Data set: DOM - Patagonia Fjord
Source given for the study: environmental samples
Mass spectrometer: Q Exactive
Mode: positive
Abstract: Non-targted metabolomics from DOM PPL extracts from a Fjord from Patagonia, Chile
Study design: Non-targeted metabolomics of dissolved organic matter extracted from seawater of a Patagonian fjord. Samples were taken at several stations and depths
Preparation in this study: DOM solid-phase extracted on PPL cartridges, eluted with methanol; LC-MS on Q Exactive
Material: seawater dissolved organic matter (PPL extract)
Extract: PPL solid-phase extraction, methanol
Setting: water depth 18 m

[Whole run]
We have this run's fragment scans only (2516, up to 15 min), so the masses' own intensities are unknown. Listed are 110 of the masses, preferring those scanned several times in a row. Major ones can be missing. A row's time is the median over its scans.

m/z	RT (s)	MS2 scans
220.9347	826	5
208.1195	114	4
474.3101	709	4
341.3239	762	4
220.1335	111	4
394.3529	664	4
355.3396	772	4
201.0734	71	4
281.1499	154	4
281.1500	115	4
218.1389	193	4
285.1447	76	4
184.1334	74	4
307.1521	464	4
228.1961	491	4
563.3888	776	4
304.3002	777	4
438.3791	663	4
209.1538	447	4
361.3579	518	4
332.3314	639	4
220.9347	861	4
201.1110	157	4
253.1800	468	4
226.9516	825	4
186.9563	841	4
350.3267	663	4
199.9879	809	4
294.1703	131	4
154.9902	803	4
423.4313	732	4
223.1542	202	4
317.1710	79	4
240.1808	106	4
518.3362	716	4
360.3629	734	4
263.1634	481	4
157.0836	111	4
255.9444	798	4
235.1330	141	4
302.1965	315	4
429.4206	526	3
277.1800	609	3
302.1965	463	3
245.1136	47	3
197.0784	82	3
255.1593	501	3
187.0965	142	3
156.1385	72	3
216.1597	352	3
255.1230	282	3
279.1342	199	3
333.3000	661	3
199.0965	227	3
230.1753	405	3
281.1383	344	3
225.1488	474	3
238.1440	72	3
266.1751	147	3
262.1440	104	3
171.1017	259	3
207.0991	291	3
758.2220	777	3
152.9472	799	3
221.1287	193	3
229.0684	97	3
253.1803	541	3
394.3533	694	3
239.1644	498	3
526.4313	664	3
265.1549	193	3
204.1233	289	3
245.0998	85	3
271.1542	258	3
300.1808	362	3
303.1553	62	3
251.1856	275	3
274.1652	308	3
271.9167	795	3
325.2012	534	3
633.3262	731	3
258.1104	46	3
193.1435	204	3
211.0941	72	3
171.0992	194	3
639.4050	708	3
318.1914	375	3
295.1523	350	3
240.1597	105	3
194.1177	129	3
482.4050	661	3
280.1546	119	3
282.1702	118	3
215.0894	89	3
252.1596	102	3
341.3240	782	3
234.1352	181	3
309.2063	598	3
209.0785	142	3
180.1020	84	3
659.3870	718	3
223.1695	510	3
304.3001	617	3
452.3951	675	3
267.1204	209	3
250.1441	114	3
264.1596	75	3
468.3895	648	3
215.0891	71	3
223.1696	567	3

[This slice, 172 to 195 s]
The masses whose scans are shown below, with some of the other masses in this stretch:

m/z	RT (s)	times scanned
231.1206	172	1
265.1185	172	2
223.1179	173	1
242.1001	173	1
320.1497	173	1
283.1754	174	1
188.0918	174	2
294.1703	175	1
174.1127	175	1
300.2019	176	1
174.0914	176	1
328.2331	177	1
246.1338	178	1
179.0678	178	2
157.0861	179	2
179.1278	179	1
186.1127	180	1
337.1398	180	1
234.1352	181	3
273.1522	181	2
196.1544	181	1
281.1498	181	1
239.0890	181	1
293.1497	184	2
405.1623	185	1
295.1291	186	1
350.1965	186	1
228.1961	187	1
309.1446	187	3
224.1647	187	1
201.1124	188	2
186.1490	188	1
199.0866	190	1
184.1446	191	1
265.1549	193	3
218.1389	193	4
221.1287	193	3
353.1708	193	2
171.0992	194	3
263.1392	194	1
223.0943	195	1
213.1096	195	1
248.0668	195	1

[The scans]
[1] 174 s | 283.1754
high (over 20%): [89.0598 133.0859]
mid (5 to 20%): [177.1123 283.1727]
Putatively Hexaethylene glycol (C12H26O7, [M+H]+): C(CO)OCCOCCOCCOCCOCCO.
Fragment ions:
  89.0598: C4H9O2+ (*CCOCCO)
  177.1123: C8H17O4+ (*CCOCCOCCOCCO)
  283.1727: C12H27O7+ precursor

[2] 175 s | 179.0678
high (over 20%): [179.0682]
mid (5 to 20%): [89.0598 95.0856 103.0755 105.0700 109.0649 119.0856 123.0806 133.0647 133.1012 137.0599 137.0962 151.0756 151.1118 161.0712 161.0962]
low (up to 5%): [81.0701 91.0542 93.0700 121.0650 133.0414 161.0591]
Tentative composition C8H12NaO3+.

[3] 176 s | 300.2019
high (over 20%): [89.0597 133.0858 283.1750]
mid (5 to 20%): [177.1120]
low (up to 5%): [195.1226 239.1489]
Elutes with scan 1, and the two masses fit one molecule, C12H26O7, as [M+H]+ there and [M+NH4]+ here. Hexaethylene glycol, OCCOCCOCCOCCOCCOCCO; C12H26O7, [M+NH4]+. No standard was run. Class: Organooxygen compounds.
Structure candidates for C12H26O7 [M+NH4]+, most likely first:
  Hexaethylene glycol, OCCOCCOCCOCCOCCOCCO: 95%
  other: 5%
Fragment ions:
  89.0597: C4H9O2+ (*CCOCCO)
  283.1750: C12H27O7+

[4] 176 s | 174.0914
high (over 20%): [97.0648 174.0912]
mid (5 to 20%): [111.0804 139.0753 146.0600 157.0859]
Tentative composition C11H12NO+.
Fragment ions:
  97.0648: C6H9O+
  146.0600: C9H8NO+
  174.0912: C11H12NO+ precursor

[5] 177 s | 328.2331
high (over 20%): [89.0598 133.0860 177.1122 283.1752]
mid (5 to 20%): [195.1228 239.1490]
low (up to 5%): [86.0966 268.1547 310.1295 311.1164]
Ion C14H34NO7+, likely [M+NH4]+ of C14H30O7; structure open.
Fragment ions:
  89.0598: C4H9O2+
  177.1122: C8H17O4+
  195.1228: C8H19O5+
  239.1490: C10H23O6+
  283.1752: C12H27O7+

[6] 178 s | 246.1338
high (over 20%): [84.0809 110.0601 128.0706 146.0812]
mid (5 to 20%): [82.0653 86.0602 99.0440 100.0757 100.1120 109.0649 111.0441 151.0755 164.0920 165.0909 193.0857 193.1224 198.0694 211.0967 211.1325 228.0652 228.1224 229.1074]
Composition C11H20NO5+; not identified further.
Fragment ions:
  82.0653: C5H8N+
  84.0809: C5H10N+
  86.0602: C4H8NO+
  99.0440: C5H7O2+
  100.0757: C5H10NO+
  100.1120: C6H14N+
  109.0649: C7H9O+
  110.0601: C6H8NO+
  111.0441: C6H7O2+
  128.0706: C6H10NO2+
  146.0812: C6H12NO3+
  151.0755: C9H11O2+
  164.0920: C6H14NO4+
  165.0909: C10H13O2+
  193.0857: C11H13O3+
  211.0967: C11H15O4+
  228.1224: C11H18NO4+
  229.1074: C11H17O5+

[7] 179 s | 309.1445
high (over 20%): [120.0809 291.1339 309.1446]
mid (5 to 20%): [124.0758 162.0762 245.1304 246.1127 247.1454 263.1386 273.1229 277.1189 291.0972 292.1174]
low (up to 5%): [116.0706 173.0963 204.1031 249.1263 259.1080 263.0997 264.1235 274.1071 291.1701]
Ion C15H21N2O5+, likely [M+H]+ of C15H20N2O5; structure open.
Fragment ions:
  116.0706: C5H10NO2+
  120.0809: C8H10N+
  124.0758: C7H10NO+
  162.0762: C6H12NO4+
  173.0963: C12H13O+
  246.1127: C14H16NO3+
  259.1080: C14H15N2O3+
  263.1386: C14H19N2O3+
  264.1235: C14H18NO4+
  273.1229: C15H17N2O3+
  274.1071: C15H16NO4+
  277.1189: C14H17N2O4+
  291.1339: C15H19N2O4+
  292.1174: C15H18NO5+
  309.1446: C15H21N2O5+ precursor

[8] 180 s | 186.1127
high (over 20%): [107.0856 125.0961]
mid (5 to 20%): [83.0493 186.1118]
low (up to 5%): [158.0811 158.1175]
Composition C9H16NO3+; not identified further.
Fragment ions:
  83.0493: C5H7O+
  107.0856: C8H11+
  125.0961: C8H13O+
  186.1118: C9H16NO3+ precursor

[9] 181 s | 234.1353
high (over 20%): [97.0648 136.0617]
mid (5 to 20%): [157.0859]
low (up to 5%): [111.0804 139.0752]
Ion C11H16N5O+, likely [M+H]+ of C11H15N5O; structure open. Class: Imidazopyrimidines.
Structure candidates for C11H15N5O [M+H]+, most likely first:
  N-(7H-purin-6-yl)hexanamide, CCCCCC(=O)Nc1ncnc2nc[nH]c12: 12%
  CC(C)CCC(=O)Nc1ncnc2nc[nH]c12 (in silico): 4%
  CC(C)C(C)C(=O)Nc1ncnc2[nH]cnc12 (in silico): 4%
  [(1R,3S)-3-(6-aminopurin-9-yl)cyclopentyl]methanol, Nc1ncnc2c1ncn2C1CCC(CO)C1: 3%
  other: 77%
Fragment ions:
  97.0648: C6H9O+
  111.0804: C7H11O+
  136.0617: C5H6N5+

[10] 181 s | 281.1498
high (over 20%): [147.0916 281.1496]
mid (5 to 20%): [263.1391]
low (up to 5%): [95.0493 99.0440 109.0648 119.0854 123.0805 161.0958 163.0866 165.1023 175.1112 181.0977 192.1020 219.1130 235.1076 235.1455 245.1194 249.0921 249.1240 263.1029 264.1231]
Composition C14H21N2O4+; not identified further.
Fragment ions:
  95.0493: C6H7O+
  99.0440: C5H7O2+
  109.0648: C7H9O+
  119.0854: C9H11+
  147.0916: C9H11N2+
  161.0958: C11H13O+
  163.0866: C9H11N2O+
  165.1023: C9H13N2O+
  175.1112: C12H15O+
  181.0977: C9H13N2O2+
  192.1020: C11H14NO2+
  219.1130: C12H15N2O2+
  235.1076: C12H15N2O3+
  249.1240: C13H17N2O3+
  263.1391: C14H19N2O3+
  264.1231: C14H18NO4+
  281.1496: C14H21N2O4+ precursor

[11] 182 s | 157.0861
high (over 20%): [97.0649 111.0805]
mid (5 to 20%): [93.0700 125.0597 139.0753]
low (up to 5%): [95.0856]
Composition C8H13O3+; not identified further.
Fragment ions:
  93.0700: C7H9+
  95.0856: C7H11+
  97.0649: C6H9O+
  111.0805: C7H11O+
  125.0597: C7H9O2+
  139.0753: C8H11O2+

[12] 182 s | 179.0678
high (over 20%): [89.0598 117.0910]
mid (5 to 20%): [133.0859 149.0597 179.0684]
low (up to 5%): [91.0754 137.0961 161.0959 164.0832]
Tentative composition C8H12NaO3+. A better scan would help confirm this.
Fragment ions:
  89.0598: C4H9O2+
  179.0684: C8H12NaO3+ precursor

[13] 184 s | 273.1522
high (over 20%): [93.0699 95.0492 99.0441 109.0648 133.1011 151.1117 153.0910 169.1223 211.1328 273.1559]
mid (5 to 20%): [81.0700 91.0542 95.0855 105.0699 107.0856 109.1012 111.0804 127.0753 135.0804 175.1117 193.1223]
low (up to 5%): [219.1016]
Tentative composition C14H25O3S+.
Fragment ions:
  81.0700: C6H9+
  91.0542: C7H7+
  93.0699: C7H9+
  95.0492: C6H7O+
  95.0855: C7H11+
  99.0441: C5H7O2+
  105.0699: C8H9+
  107.0856: C8H11+
  109.0648: C7H9O+
  109.1012: C8H13+
  111.0804: C7H11O+
  127.0753: C7H11O2+
  135.0804: C9H11O+
  151.1117: C10H15O+
  153.0910: C9H13O2+
  169.1223: C10H17O2+
  175.1117: C12H15O+
  193.1223: C12H17O2+
  211.1328: C12H19O3+

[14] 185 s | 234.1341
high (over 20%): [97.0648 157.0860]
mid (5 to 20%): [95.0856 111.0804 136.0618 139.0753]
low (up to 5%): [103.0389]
Ion C10H20NO5+, likely [M+NH4]+ of C10H16O5; structure open.
Fragment ions:
  95.0856: C7H11+
  97.0648: C6H9O+
  103.0389: C4H7O3+
  111.0804: C7H11O+
  139.0753: C8H11O2+
  157.0860: C8H13O3+

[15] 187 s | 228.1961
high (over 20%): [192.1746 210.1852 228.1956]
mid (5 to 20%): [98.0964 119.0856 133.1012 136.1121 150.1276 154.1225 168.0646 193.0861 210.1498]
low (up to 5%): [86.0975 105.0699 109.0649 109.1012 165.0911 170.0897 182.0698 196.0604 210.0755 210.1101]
Composition C13H26NO2+; not identified further.
Fragment ions:
  98.0964: C6H12N+
  105.0699: C8H9+
  109.0649: C7H9O+
  109.1012: C8H13+
  119.0856: C9H11+
  150.1276: C10H16N+
  154.1225: C9H16NO+
  192.1746: C13H22N+
  210.1852: C13H24NO+
  228.1956: C13H26NO2+ precursor

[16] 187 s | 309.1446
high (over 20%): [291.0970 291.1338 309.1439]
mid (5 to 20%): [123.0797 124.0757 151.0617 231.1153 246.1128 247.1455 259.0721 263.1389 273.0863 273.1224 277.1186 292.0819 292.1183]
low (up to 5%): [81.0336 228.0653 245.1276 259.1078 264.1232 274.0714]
Tentative composition C15H21N2O5+.
Fragment ions:
  81.0336: C5H5O+
  124.0757: C7H10NO+
  228.0653: C13H10NO3+
  245.1276: C14H17N2O2+
  246.1128: C14H16NO3+
  259.1078: C14H15N2O3+
  263.1389: C14H19N2O3+
  264.1232: C14H18NO4+
  273.1224: C15H17N2O3+
  277.1186: C14H17N2O4+
  291.1338: C15H19N2O4+
  292.1183: C15H18NO5+
  309.1439: C15H21N2O5+ precursor

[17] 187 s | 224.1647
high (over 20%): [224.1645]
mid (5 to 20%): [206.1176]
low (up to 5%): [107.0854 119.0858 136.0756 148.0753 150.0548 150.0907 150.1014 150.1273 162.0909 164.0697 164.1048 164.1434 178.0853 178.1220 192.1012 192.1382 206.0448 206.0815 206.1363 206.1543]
Tentative composition C13H22NO2+.

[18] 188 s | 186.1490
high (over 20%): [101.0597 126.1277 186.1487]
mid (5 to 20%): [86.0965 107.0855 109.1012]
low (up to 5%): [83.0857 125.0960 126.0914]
Composition C10H20NO2+; not identified further.
Fragment ions:
  86.0965: C5H12N+
  101.0597: C5H9O2+
  107.0855: C8H11+
  109.1012: C8H13+
  125.0960: C8H13O+
  126.0914: C7H12NO+
  126.1277: C8H16N+
  186.1487: C10H20NO2+ precursor

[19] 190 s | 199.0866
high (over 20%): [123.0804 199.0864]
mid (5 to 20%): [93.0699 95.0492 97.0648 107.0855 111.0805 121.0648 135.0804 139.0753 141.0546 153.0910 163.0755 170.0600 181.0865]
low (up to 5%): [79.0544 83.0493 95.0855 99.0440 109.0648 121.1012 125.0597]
Ion C12H11N2O+, likely [M+H]+ of C12H10N2O; structure open.

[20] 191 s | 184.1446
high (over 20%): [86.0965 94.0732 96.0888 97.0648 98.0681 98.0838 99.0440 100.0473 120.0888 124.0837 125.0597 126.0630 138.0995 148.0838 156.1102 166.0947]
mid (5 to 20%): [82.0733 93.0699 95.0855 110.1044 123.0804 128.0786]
Low-mass fragments fit 97.0648 C6H9O+, 95.0855 C7H11+, 93.0699 C7H9+, 86.0965 C5H12N+.

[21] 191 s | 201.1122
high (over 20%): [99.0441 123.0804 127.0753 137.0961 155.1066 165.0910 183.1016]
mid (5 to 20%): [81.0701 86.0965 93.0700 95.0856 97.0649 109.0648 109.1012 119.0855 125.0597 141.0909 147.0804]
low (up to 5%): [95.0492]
Composition C10H17O4+; not identified further.
Fragment ions:
  81.0701: C6H9+
  93.0700: C7H9+
  95.0492: C6H7O+
  95.0856: C7H11+
  97.0649: C6H9O+
  99.0441: C5H7O2+
  109.0648: C7H9O+
  109.1012: C8H13+
  119.0855: C9H11+
  125.0597: C7H9O2+
  127.0753: C7H11O2+
  137.0961: C9H13O+
  141.0909: C8H13O2+
  147.0804: C10H11O+
  155.1066: C9H15O2+
  165.0910: C10H13O2+
  183.1016: C10H15O3+

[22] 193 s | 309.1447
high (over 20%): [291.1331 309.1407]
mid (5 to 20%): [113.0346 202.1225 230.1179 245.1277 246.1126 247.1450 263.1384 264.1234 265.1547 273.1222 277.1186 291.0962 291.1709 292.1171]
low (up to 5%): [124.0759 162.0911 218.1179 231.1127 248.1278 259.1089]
Losses from the precursor: H2O to 291.1331, 2 H2O to 273.1222, CO2 to 265.1547, CH2O2 to 263.1384. Low-mass fragments fit 124.0759 C7H10NO+, 113.0346 C4H5N2O2+.

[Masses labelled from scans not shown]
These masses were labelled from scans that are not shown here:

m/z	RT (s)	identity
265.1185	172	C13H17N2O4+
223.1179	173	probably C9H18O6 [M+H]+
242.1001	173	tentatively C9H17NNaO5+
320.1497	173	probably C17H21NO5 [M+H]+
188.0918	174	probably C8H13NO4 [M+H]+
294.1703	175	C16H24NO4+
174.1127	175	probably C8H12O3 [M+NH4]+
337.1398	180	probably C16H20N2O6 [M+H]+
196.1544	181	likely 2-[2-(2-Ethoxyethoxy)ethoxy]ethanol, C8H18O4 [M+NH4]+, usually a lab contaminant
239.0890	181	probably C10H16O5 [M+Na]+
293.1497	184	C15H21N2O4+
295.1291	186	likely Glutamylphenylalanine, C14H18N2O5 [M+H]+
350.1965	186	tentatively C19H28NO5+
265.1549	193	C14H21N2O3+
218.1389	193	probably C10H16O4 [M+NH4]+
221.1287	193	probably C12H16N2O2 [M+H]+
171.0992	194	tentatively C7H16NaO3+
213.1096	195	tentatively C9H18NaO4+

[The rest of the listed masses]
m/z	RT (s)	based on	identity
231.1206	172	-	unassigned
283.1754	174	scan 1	putatively Hexaethylene glycol, C12H26O7 [M+H]+, usually a lab contaminant
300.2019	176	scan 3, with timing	probably [M+NH4]+ of the molecule that gives 283.1754 (putatively Hexaethylene glycol), usually a lab contaminant
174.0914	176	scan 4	tentatively C11H12NO+
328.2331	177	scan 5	probably C14H30O7 [M+NH4]+, in a PEG-type series, so probably a contaminant
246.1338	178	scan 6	C11H20NO5+
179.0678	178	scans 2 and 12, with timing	probably [M+Na]+ of the molecule that gives 174.1127 (C8H12O3)
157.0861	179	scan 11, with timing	probably [M+H]+ of the molecule that gives 174.1127 (C8H12O3)
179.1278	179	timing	probably [M+H]+ of the molecule that gives 196.1544 (likely 2-[2-(2-Ethoxyethoxy)ethoxy]ethanol), usually a lab contaminant
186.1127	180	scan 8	C9H16NO3+
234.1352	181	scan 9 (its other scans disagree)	probably C11H15N5O [M+H]+
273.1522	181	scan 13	tentatively C14H25O3S+
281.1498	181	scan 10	C14H21N2O4+
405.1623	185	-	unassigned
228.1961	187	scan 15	C13H26NO2+
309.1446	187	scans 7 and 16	probably C15H20N2O5 [M+H]+
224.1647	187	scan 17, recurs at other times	tentatively C13H22NO2+ (perhaps background, or a peak's tail)
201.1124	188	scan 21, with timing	probably [M+H]+ of the molecule that gives 218.1389 (C10H16O4)
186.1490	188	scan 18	C10H20NO2+
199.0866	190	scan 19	probably C12H10N2O [M+H]+
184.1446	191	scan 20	unassigned
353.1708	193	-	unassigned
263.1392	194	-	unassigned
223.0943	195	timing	probably [M+Na]+ of the molecule that gives 218.1389 (C10H16O4)
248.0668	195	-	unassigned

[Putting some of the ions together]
- At 174 s, 2 masses probably come from one molecule, putatively Hexaethylene glycol (C12H26O7), usually a lab contaminant: 283.1754 [M+H]+ and 300.2019 [M+NH4]+.
- At 175 s, 3 masses probably come from one molecule, C8H12O3: 174.1127 [M+NH4]+, 157.0861 [M+H]+ and 179.0678 [M+Na]+.
- At 181 s, 2 masses probably come from one molecule, likely 2-[2-(2-Ethoxyethoxy)ethoxy]ethanol (C8H18O4), usually a lab contaminant: 196.1544 [M+NH4]+ and 179.1278 [M+H]+.
- At 193 s, 3 masses probably come from one molecule, C10H16O4: 218.1389 [M+NH4]+, 201.1124 [M+H]+ and 223.0943 [M+Na]+.